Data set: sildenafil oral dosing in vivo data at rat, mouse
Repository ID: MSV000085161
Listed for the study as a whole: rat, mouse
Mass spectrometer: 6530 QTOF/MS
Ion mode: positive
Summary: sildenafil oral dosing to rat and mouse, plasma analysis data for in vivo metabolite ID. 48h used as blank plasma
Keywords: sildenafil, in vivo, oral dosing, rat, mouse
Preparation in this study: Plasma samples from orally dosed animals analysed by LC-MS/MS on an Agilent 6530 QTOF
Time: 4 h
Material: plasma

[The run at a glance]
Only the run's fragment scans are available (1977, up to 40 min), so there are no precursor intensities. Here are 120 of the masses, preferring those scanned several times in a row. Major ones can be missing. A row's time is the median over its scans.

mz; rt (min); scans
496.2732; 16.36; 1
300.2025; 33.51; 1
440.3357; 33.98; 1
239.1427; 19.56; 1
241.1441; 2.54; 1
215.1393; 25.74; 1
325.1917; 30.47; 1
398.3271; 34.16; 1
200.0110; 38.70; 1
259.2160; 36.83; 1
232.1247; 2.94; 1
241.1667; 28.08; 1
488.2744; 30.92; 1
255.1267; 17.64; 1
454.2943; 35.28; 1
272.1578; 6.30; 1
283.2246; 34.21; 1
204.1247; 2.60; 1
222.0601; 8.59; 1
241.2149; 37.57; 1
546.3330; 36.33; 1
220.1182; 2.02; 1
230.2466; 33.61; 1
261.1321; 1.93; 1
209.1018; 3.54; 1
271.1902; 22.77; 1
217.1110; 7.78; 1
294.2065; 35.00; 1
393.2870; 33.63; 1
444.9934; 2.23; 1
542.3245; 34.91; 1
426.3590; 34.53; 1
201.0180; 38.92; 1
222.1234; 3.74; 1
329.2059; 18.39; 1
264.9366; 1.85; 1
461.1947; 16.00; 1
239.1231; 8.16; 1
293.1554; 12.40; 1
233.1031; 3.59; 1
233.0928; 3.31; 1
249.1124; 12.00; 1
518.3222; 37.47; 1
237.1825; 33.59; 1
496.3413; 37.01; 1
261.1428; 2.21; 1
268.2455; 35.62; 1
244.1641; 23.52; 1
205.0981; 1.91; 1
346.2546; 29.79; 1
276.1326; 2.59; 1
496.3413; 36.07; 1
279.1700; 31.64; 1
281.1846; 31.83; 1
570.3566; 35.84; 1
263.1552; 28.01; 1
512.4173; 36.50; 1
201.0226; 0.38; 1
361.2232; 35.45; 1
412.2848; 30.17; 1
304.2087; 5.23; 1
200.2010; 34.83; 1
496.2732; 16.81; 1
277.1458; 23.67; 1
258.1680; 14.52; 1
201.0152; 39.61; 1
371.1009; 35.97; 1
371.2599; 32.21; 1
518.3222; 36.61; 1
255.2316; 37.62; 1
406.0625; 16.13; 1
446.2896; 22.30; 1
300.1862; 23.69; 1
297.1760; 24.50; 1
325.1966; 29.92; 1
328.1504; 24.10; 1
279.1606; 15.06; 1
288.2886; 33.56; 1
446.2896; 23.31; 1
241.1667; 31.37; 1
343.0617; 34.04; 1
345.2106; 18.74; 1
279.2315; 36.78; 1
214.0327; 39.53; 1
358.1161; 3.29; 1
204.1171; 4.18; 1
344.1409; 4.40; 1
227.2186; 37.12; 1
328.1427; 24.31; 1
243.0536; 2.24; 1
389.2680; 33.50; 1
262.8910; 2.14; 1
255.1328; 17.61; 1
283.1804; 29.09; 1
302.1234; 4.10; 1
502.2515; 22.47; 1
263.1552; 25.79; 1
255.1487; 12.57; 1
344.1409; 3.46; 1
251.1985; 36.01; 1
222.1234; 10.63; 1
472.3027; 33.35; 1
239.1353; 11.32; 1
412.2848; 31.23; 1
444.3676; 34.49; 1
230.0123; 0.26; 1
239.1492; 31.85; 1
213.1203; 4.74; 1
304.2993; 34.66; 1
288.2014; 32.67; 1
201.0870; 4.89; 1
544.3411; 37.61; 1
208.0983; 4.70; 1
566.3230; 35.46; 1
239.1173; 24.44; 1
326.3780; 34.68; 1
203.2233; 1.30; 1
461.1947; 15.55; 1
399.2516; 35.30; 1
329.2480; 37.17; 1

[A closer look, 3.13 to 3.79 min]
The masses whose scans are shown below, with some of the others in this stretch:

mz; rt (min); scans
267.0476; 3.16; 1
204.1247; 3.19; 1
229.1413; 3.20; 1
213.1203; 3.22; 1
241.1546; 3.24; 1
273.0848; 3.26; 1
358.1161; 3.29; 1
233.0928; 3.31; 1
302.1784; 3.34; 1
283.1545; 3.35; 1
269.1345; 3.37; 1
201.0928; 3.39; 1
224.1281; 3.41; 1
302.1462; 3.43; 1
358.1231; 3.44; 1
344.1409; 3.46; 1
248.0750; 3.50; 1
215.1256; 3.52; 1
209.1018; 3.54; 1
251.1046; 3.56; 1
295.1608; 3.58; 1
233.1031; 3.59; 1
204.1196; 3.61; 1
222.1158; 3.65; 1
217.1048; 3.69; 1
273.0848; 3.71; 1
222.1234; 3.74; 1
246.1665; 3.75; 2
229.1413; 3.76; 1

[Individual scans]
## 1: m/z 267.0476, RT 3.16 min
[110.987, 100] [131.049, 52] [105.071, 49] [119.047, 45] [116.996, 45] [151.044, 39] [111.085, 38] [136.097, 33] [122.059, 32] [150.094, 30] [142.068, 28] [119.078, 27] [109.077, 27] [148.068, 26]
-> Unknown.

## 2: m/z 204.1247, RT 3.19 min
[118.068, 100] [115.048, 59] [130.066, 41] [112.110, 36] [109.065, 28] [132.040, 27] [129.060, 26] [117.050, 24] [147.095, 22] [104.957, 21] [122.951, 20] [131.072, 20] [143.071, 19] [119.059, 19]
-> Low-mass fragments fit 143.071 C7H11O3+.

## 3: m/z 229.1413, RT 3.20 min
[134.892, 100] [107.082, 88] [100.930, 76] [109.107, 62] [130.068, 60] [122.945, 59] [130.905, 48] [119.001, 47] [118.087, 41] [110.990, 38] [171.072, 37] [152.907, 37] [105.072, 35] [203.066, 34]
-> Not annotated.

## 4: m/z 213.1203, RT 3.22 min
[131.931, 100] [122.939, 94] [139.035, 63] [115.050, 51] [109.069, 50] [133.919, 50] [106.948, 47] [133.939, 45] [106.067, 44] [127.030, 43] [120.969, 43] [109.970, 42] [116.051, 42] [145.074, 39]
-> No annotation.

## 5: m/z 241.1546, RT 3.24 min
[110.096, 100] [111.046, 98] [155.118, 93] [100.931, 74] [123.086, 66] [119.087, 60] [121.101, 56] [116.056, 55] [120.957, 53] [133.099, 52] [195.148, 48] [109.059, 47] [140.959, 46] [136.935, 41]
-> Ion formula probably C12H21N2O3+. Much of the strong signal is not assigned to this ion.

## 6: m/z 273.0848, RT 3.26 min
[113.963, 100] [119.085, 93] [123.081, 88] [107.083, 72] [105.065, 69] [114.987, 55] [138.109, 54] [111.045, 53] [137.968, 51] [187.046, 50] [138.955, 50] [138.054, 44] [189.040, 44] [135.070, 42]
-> Ion formula probably C12H14N2NaO4+.

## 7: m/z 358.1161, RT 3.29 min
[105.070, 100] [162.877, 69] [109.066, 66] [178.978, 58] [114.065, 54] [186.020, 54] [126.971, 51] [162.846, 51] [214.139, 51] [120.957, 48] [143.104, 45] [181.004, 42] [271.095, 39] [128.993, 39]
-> Low-mass fragments fit 105.070 C8H9+.

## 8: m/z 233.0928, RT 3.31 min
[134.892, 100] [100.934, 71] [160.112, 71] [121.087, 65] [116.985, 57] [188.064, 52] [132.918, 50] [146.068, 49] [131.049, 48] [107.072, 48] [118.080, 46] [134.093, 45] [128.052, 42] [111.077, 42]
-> Ion formula probably C12H13N2O3+. A better scan would help confirm this. Much of the strong signal is not assigned to this ion.

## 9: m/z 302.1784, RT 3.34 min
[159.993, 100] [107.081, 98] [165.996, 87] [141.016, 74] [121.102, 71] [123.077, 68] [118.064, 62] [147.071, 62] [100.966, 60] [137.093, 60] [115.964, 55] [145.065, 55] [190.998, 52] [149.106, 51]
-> Low-mass fragments fit 121.102 C9H13+, 107.081 C3H11N2O2+.

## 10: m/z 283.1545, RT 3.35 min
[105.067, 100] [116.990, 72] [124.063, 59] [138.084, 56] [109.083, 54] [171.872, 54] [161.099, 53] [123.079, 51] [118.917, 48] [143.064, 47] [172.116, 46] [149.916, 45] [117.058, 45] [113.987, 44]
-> Ion formula probably C15H23O5+. Much of the strong signal is not assigned to this ion.

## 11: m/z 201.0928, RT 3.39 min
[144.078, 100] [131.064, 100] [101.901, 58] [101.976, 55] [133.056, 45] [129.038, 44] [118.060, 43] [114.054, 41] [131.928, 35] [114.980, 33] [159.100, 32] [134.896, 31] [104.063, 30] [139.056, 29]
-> Not annotated.

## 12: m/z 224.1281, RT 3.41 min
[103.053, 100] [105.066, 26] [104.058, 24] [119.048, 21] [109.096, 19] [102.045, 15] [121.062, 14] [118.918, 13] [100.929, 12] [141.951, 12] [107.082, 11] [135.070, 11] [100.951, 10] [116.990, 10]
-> Ion formula probably C12H18NO3+. Much of the strong signal is not assigned to this ion.

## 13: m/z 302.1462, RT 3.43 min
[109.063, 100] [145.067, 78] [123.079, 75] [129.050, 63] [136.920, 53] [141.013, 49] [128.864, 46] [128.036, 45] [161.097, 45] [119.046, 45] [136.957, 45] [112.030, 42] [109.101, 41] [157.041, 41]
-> Low-mass fragments fit 109.101 C8H13+.

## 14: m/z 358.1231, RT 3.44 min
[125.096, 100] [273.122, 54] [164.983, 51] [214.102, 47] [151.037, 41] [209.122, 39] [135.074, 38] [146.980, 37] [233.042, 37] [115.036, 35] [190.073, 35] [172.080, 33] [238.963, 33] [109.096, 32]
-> Unknown.

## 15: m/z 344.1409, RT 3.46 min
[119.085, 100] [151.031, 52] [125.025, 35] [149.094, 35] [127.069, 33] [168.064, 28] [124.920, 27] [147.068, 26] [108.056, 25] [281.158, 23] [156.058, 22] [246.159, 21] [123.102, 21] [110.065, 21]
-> Unknown.

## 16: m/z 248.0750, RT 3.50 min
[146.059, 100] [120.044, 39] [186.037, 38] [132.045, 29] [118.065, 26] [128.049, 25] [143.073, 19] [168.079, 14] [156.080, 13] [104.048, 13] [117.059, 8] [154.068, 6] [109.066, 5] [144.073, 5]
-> Formula candidates: C13H14NO2S+ 0.57. If right, neutral C13H13NO2S, [M+H]+. Under C13H14NO2S+: fragments: 186.037 C11H8NS+, 156.080 C11H10N+, 146.059 C9H8NO+, 132.045 C8H6NO+, 128.049 C9H6N+, 120.044 C7H6NO+, 118.065 C8H8N+, 109.066 C7H9O+.

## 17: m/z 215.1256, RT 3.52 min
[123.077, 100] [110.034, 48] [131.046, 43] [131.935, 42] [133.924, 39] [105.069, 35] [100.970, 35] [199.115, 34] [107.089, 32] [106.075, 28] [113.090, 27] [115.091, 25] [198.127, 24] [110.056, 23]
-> Unassigned.

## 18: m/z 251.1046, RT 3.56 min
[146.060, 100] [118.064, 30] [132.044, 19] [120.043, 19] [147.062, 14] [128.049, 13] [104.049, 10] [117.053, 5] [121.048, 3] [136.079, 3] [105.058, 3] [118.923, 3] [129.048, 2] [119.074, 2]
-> Ion formula probably C12H15N2O4+.
Assigned peaks: m/z 146.060 C9H8NO+; m/z 132.044 C8H6NO+; m/z 128.049 C9H6N+; m/z 120.043 C7H6NO+; m/z 118.064 C8H8N+; m/z 117.053 C5H9O3+; m/z 104.049 C7H6N+

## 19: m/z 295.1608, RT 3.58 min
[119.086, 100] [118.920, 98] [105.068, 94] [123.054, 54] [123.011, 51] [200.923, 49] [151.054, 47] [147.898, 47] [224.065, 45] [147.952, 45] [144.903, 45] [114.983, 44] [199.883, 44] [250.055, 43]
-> Unknown.

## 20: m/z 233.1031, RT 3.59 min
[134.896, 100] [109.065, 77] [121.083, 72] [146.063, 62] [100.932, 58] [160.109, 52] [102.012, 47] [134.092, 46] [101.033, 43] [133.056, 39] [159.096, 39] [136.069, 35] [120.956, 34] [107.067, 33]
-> Low-mass fragments fit 101.033 C3H5N2O2+.

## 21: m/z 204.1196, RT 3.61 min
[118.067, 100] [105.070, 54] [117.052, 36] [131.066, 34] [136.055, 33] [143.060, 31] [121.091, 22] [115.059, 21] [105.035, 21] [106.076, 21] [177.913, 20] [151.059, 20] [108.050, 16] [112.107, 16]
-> No confident match or formula.

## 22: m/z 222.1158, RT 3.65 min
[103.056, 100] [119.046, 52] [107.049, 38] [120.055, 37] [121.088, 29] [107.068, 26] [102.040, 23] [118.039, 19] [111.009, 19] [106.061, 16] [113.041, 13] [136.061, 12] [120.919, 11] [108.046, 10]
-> Not annotated.

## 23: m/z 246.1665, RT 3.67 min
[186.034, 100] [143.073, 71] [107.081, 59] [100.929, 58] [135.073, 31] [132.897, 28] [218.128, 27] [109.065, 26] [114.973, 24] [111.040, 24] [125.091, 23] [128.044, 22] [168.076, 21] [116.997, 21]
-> Unknown.

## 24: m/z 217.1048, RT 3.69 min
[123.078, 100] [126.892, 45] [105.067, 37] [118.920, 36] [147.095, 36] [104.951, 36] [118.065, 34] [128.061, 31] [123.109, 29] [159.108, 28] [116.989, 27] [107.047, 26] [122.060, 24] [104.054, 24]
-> Unassigned.

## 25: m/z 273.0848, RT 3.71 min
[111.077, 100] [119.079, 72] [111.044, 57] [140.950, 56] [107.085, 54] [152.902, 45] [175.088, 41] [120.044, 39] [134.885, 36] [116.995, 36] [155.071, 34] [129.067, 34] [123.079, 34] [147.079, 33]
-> Ion formula probably C12H14N2NaO4+.

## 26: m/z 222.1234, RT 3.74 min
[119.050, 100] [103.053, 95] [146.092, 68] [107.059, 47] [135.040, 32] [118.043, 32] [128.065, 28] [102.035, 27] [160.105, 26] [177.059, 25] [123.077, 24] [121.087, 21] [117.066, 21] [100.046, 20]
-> Formula candidates: C11H16N3O2+ 0.17. Low-mass fragments fit 102.035 C7H4N+.

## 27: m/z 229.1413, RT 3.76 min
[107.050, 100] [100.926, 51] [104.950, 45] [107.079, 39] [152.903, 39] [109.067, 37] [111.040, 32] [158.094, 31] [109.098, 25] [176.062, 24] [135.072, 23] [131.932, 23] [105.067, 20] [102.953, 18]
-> No confident match or formula.

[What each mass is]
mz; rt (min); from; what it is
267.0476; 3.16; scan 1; unassigned
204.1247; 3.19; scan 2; unassigned
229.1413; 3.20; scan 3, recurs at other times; unassigned (perhaps background, or a peak's tail)
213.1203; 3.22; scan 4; unassigned
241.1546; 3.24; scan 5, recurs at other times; tentatively C12H21N2O3+ (the spectrum may be mixed) (perhaps background, or a peak's tail)
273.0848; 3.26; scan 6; tentatively C12H14N2NaO4+
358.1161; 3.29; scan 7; unassigned
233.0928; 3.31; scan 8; tentatively C12H13N2O3+ (the spectrum may be mixed)
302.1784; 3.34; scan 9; unassigned
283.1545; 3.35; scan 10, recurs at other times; tentatively C15H23O5+ (the spectrum may be mixed) (perhaps background, or a peak's tail)
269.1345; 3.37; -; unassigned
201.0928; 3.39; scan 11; unassigned
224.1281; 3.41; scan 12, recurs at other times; tentatively C12H18NO3+ (the spectrum may be mixed) (perhaps background, or a peak's tail)
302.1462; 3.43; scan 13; unassigned
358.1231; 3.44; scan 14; unassigned
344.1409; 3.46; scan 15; unassigned
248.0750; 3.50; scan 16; unassigned
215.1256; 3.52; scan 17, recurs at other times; unassigned (perhaps background, or a peak's tail)
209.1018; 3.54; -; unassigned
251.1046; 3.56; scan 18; tentatively C12H15N2O4+
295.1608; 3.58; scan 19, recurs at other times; unassigned (perhaps background, or a peak's tail)
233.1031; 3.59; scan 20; unassigned
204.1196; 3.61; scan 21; unassigned
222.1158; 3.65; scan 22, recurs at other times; unassigned (perhaps background, or a peak's tail)
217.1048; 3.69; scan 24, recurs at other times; unassigned (perhaps background, or a peak's tail)
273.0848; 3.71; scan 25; tentatively C12H14N2NaO4+
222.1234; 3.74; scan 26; unassigned
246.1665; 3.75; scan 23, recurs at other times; unassigned (perhaps background, or a peak's tail)
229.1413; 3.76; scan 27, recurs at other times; unassigned (perhaps background, or a peak's tail)